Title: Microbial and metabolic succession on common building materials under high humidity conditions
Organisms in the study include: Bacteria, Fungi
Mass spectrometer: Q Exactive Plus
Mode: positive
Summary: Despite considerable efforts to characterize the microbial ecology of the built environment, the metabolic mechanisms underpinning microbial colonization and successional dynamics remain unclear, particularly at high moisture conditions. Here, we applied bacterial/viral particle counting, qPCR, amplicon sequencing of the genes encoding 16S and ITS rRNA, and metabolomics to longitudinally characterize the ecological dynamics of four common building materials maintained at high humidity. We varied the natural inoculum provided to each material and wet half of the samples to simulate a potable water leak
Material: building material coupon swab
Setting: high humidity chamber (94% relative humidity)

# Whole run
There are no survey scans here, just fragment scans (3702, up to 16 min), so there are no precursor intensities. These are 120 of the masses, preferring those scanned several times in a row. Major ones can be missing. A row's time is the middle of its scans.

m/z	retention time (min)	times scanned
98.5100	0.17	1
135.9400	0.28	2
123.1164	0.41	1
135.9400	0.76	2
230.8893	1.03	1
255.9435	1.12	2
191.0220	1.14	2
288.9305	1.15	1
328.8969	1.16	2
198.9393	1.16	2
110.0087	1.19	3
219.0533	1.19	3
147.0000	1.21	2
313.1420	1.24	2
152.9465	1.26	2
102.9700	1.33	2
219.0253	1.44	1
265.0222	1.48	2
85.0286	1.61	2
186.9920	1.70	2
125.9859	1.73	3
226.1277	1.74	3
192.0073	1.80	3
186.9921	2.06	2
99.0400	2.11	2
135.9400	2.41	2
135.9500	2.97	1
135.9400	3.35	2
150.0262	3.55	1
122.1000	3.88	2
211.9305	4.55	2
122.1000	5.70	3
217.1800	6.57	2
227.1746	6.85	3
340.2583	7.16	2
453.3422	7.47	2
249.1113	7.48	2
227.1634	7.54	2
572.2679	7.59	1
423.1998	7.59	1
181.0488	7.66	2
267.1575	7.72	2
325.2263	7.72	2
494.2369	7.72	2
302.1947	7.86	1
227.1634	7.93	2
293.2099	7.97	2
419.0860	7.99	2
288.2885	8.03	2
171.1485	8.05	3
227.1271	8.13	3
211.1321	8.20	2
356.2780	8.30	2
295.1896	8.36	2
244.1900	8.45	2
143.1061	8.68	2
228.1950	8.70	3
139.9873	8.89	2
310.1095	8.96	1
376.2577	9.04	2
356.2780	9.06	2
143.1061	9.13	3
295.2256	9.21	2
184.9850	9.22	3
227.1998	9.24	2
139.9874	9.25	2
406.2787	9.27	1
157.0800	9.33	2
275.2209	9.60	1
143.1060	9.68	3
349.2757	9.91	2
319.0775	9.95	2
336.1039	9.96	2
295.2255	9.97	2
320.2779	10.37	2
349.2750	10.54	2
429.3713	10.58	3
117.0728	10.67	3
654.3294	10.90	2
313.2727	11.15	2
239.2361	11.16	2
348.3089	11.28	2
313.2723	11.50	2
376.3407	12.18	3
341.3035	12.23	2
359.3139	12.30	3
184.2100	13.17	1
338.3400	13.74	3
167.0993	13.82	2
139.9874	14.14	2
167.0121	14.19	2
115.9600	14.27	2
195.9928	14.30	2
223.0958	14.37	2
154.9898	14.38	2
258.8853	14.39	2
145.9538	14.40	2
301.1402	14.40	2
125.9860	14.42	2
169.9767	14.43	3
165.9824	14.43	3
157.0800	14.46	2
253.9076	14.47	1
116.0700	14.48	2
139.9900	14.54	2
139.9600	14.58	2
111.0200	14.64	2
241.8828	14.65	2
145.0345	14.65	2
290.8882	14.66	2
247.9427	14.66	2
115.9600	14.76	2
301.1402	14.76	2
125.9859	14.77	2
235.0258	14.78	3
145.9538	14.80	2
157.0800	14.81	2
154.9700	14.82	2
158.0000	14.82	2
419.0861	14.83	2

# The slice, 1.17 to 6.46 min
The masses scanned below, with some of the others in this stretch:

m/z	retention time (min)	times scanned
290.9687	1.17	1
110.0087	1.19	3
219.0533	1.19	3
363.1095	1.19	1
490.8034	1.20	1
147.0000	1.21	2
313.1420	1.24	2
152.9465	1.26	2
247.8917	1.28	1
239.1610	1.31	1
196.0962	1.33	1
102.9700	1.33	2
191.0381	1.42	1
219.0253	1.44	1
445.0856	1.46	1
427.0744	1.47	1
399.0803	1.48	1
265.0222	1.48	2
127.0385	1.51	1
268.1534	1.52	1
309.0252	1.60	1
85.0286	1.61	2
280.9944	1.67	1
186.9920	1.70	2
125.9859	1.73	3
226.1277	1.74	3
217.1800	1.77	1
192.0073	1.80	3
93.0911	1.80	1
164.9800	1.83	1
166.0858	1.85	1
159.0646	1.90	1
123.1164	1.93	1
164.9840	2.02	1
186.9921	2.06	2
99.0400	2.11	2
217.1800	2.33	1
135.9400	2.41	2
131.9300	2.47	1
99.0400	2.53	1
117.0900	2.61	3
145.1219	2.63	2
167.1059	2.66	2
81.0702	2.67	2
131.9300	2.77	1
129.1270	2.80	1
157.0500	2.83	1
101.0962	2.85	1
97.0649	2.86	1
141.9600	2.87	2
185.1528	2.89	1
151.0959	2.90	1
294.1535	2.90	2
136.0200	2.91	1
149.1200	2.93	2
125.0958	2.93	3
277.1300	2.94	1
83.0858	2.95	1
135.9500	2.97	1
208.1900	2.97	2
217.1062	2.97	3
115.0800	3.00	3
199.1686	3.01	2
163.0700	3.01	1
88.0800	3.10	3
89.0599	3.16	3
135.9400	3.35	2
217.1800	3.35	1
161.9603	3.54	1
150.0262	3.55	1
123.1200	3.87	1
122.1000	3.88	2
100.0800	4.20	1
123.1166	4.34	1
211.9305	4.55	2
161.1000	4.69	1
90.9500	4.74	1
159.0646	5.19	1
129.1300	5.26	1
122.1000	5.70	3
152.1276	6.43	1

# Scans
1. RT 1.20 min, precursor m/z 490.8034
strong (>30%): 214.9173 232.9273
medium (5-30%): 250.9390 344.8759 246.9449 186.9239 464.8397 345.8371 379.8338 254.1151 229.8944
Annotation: Reads as inorganic or metal-containing ion.

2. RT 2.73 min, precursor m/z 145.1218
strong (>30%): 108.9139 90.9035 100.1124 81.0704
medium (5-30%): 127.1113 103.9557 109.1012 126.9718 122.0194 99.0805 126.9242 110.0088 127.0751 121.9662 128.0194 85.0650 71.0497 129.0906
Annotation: C8H17O2+; most likely C8H16O2 as [M+H]+. No structure assigned. Some main peaks are unassigned, so the spectrum may be mixed.

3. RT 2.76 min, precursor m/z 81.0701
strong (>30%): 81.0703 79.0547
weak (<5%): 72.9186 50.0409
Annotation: Ion formula C6H9+; adduct and structure open. This scan alone may not settle the call.

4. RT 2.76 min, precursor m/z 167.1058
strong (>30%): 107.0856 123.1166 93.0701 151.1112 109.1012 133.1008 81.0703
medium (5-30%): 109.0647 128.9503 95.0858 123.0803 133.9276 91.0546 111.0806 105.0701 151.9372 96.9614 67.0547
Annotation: C10H15O2+; most likely C10H14O2 as [M+H]+. No structure assigned.
Candidates for C10H14O2 [M+H]+, with the chance of each:
- 0.07 Nepetalactone, CC1=COC(=O)C2C(C)CCC12
- 0.04 Wine lactone, CC1=CC2OC(=O)C(C)C2CC1
- 0.89 something else
Peak assignments:
- 123.1166 C9H15+
- 123.0803 C8H11O+
- 111.0806 C7H11O+
- 109.1012 C8H13+
- 109.0647 C7H9O+
- 107.0856 C8H11+
- 105.0701 C8H9+
- 95.0858 C7H11+
- 93.0701 C7H9+
- 91.0546 C7H7+
- 81.0703 C6H9+
- 67.0547 C5H7+

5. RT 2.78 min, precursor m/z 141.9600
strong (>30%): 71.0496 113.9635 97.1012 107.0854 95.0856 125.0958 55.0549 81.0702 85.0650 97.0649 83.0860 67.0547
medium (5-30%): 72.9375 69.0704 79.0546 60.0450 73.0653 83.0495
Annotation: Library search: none. No formula scored well.

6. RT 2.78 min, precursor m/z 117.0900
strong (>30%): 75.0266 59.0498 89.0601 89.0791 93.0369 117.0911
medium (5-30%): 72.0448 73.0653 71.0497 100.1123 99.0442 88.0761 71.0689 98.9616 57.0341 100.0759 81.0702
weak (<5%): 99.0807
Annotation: Ion formula C6H13O2+; adduct and structure open. Some main peaks are unassigned, so the spectrum may be mixed.

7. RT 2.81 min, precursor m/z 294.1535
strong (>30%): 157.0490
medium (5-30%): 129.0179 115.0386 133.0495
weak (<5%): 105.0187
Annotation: [M+NH4]+ of C12H20O7, probably Triethyl citrate, CCOC(=O)CC(O)(CC(=O)OCC)C(=O)OCC.
Candidates for C12H20O7 [M+NH4]+, with the chance of each:
- 0.88 Triethyl citrate, CCOC(=O)CC(O)(CC(=O)OCC)C(=O)OCC
- 0.12 something else
Peak assignments:
- 157.0490 C7H9O4+
- 133.0495 C5H9O4+
- 129.0179 C5H5O4+
- 115.0386 C5H7O3+
- 105.0187 C3H5O4+

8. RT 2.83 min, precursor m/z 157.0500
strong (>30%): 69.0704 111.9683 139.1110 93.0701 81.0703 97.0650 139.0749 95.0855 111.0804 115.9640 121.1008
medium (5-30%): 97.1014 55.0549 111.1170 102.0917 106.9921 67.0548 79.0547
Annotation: Tentative composition C7H9O4+. This scan alone may not settle the call. Some main peaks are unassigned, so the spectrum may be mixed.

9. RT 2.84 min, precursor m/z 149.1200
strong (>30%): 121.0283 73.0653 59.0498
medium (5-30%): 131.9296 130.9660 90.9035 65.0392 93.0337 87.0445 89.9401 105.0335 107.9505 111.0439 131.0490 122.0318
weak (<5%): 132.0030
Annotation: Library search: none. No formula scored well.

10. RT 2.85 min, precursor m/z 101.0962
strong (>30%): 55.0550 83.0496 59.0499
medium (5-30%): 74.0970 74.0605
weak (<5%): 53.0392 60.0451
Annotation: C6H13O+; most likely C6H12O as [M+H]+. No structure assigned.
Candidates for C6H12O [M+H]+, with the chance of each:
- 0.46 Methyl isobutyl ketone, CC(=O)CC(C)C
- 0.54 something else
Peak assignments:
- 59.0499 C3H7O+
- 55.0550 C4H7+

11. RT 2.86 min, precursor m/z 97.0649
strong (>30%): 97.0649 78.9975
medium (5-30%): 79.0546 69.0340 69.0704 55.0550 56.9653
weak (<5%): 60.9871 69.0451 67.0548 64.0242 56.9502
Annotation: Ion formula C6H9O+; adduct and structure open. This scan alone may not settle the call.

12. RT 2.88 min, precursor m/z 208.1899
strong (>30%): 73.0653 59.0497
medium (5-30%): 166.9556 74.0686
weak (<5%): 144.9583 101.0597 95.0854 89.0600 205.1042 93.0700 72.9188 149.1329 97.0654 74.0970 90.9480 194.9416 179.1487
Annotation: C10H26NO3+; most likely C10H22O3 as [M+NH4]+. No structure assigned. Class: Organooxygen compounds.
Peak assignments:
- 101.0597 C5H9O2+
- 95.0854 C7H11+
- 73.0653 C4H9O+
- 59.0497 C3H7O+

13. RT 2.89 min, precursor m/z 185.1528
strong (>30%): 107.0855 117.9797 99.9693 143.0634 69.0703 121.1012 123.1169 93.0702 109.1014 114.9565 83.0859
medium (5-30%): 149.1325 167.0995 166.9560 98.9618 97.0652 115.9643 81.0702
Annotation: C11H21O2+; most likely C11H20O2 as [M+H]+. No structure assigned.
Peak assignments:
- 149.1325 C11H17+
- 123.1169 C9H15+
- 121.1012 C9H13+
- 109.1014 C8H13+
- 107.0855 C8H11+
- 97.0652 C6H9O+
- 93.0702 C7H9+
- 83.0859 C6H11+
- 81.0702 C6H9+
- 69.0703 C5H9+

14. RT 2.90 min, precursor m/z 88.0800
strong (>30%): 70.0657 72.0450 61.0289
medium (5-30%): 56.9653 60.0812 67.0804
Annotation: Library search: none. No formula scored well.

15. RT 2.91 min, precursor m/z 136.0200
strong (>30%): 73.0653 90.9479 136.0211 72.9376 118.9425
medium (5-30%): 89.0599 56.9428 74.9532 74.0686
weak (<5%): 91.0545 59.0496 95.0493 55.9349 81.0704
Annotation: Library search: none. No formula scored well.

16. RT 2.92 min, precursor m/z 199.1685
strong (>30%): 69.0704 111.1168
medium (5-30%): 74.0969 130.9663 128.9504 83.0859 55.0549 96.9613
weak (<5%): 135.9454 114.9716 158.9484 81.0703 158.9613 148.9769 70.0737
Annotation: C12H23O2+; most likely C12H22O2 as [M+H]+. No structure assigned.
Peak assignments:
- 111.1168 C8H15+
- 83.0859 C6H11+
- 81.0703 C6H9+
- 69.0704 C5H9+
- 55.0549 C4H7+

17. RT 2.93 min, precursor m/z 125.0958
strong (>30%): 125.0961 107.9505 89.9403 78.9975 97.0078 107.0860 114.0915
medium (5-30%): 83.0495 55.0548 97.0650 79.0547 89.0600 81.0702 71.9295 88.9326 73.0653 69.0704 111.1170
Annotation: Ion formula C8H13O+; adduct and structure open. This scan alone may not settle the call. Some main peaks are unassigned, so the spectrum may be mixed.

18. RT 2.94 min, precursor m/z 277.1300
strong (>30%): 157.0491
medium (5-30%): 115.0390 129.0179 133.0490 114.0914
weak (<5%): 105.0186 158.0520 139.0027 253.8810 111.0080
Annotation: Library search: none. No formula scored well. Fragments with one fitting formula: 115.0390 C5H7O3+, 114.0914 C6H12NO+.

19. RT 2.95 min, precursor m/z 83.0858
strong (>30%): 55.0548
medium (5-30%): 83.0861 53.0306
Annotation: C6H11+; most likely C6H12O as [M+H-H2O]+. No structure assigned. This scan alone may not settle the call.
Candidates for C6H12O [M+H-H2O]+, with the chance of each:
- 0.19 2-HEXEN-1-OL, CCCC=CCO
- 0.06 Cyclohexanol, OC1CCCCC1
- 0.05 1-hexen-3-ol, C=CC(O)CCC
- 0.70 something else
Peak assignments:
- 83.0861 C6H11+ (precursor)
- 55.0548 C4H7+

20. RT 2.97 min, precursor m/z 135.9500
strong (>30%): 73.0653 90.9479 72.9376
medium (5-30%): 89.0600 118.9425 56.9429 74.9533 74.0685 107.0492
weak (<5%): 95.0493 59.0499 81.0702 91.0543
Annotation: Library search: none. No formula scored well.

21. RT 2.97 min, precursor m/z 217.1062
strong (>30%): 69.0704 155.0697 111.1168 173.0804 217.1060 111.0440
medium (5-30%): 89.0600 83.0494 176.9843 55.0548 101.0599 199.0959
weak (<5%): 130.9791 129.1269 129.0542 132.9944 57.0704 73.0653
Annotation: C10H17O5+; most likely C10H16O5 as [M+H]+. No structure assigned.
Peak assignments:
- 217.1060 C10H17O5+ (precursor)
- 199.0959 C10H15O4+
- 173.0804 C8H13O4+
- 155.0697 C8H11O3+
- 111.1168 C8H15+
- 111.0440 C6H7O2+
- 101.0599 C5H9O2+
- 89.0600 C4H9O2+
- 83.0494 C5H7O+
- 69.0704 C5H9+
- 55.0548 C4H7+

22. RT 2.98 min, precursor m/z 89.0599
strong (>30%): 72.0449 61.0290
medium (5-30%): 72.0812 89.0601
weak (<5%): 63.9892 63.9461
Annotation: Tentative composition C4H9O2+. This scan alone may not settle the call. Some main peaks are unassigned, so the spectrum may be mixed.

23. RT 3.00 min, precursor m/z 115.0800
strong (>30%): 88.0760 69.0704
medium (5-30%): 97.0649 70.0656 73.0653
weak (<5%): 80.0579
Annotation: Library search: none. No formula scored well.

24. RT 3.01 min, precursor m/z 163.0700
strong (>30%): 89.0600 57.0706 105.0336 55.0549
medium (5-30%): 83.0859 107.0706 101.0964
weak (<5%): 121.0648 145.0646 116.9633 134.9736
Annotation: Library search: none. No formula scored well. Fragments with one fitting formula: 107.0706 C4H11O3+, 89.0600 C4H9O2+. Possible markers: 89.0600 (polyethylene glycol unit).

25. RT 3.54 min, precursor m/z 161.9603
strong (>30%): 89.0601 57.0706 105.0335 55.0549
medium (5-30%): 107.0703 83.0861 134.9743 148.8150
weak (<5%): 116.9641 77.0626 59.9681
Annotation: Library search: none. No formula scored well.

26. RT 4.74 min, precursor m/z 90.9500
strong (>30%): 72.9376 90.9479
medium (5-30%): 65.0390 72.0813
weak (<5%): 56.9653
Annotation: Reads as inorganic or metal-containing ion.

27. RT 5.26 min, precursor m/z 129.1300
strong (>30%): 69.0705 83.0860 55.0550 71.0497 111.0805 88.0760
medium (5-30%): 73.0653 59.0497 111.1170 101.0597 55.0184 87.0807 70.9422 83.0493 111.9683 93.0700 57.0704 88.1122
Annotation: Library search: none. No formula scored well. Fragments with one fitting formula: 55.0550 C4H7+.

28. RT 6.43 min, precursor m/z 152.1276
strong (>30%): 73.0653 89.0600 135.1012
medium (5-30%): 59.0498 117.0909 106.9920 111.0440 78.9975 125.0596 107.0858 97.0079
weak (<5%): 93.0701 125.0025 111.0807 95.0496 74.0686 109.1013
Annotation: Tentatively 2-(2-Ethoxyethoxy)ethanol, CCOCCOCCO or a related isomer (C6H14O3, [M+NH4]+). Class: Organooxygen compounds.
Candidates for C6H14O3 [M+NH4]+, with the chance of each:
- 0.50 2-(2-Ethoxyethoxy)ethanol, CCOCCOCCO
- 0.50 something else
Peak assignments:
- 135.1012 C6H15O3+
- 117.0909 C6H13O2+
- 89.0600 C4H9O2+
- 73.0653 C4H9O+
- 59.0498 C3H7O+

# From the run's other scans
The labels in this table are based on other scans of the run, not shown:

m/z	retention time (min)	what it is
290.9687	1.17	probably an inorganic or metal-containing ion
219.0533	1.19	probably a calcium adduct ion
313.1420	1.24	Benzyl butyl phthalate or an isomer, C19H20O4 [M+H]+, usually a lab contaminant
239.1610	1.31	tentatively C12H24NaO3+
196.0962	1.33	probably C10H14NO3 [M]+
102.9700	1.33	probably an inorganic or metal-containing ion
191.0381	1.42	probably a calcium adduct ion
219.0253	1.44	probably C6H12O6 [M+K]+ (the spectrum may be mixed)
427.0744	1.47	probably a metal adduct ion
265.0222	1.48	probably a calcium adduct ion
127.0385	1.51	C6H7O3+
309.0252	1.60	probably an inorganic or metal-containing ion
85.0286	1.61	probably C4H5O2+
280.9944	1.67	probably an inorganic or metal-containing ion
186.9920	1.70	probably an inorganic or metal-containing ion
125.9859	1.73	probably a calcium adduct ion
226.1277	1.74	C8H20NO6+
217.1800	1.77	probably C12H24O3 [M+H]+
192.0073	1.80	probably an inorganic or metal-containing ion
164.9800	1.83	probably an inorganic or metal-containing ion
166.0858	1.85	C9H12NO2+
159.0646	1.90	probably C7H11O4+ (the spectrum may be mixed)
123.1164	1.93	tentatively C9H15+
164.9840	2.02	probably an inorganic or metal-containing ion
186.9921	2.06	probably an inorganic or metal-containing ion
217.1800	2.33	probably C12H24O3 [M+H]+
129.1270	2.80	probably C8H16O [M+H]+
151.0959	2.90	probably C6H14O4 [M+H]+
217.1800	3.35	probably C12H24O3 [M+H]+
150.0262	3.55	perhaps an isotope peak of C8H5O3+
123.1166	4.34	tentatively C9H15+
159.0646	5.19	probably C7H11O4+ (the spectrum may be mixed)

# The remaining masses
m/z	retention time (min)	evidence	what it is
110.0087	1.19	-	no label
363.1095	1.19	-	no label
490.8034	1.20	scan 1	probably an inorganic or metal-containing ion
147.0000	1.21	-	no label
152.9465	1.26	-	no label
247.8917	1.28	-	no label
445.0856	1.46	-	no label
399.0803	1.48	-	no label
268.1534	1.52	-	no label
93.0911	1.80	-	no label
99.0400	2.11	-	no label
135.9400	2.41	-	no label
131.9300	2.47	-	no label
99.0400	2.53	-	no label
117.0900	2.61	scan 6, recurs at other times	probably C6H13O2+ (the spectrum may be mixed) (perhaps background, or a peak's tail)
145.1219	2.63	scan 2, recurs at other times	probably C8H16O2 [M+H]+ (the spectrum may be mixed) (perhaps background, or a peak's tail)
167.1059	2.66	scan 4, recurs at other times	probably C10H14O2 [M+H]+ (perhaps background, or a peak's tail)
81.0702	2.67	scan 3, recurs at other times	probably C6H9+ (perhaps background, or a peak's tail)
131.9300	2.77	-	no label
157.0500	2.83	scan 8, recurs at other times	tentatively C7H9O4+ (the spectrum may be mixed) (perhaps background, or a peak's tail)
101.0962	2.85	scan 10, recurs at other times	probably C6H12O [M+H]+ (perhaps background, or a peak's tail)
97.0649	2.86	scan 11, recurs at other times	probably C6H9O+ (perhaps background, or a peak's tail)
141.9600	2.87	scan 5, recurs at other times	no label (perhaps background, or a peak's tail)
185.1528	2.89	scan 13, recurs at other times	probably C11H20O2 [M+H]+ (perhaps background, or a peak's tail)
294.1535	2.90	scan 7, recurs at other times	likely Triethyl citrate, C12H20O7 [M+NH4]+, usually a lab contaminant (perhaps background, or a peak's tail)
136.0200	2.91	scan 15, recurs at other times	no label (perhaps background, or a peak's tail)
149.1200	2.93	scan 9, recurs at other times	no label (perhaps background, or a peak's tail)
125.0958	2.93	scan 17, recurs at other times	probably C8H13O+ (the spectrum may be mixed) (perhaps background, or a peak's tail)
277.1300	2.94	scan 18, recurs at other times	no label (perhaps background, or a peak's tail)
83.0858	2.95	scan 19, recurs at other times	probably C6H12O [M+H-H2O]+ (perhaps background, or a peak's tail)
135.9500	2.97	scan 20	no label
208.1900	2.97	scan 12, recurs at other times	probably C10H22O3 [M+NH4]+ (perhaps background, or a peak's tail)
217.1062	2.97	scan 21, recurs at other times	probably C10H16O5 [M+H]+ (perhaps background, or a peak's tail)
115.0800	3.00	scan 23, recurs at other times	no label (perhaps background, or a peak's tail)
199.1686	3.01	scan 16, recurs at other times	probably C12H22O2 [M+H]+ (perhaps background, or a peak's tail)
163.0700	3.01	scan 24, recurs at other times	no label (perhaps background, or a peak's tail)
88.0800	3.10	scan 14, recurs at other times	no label (perhaps background, or a peak's tail)
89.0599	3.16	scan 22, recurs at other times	tentatively C4H9O2+ (the spectrum may be mixed) (perhaps background, or a peak's tail)
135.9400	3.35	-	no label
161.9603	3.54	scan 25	no label
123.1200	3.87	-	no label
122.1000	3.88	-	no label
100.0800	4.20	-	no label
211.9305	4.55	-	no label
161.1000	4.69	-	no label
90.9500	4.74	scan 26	probably an inorganic or metal-containing ion
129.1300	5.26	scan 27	no label
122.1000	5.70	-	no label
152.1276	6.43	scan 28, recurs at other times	tentatively 2-(2-Ethoxyethoxy)ethanol or an isomer, C6H14O3 [M+NH4]+, usually a lab contaminant (perhaps background, or a peak's tail)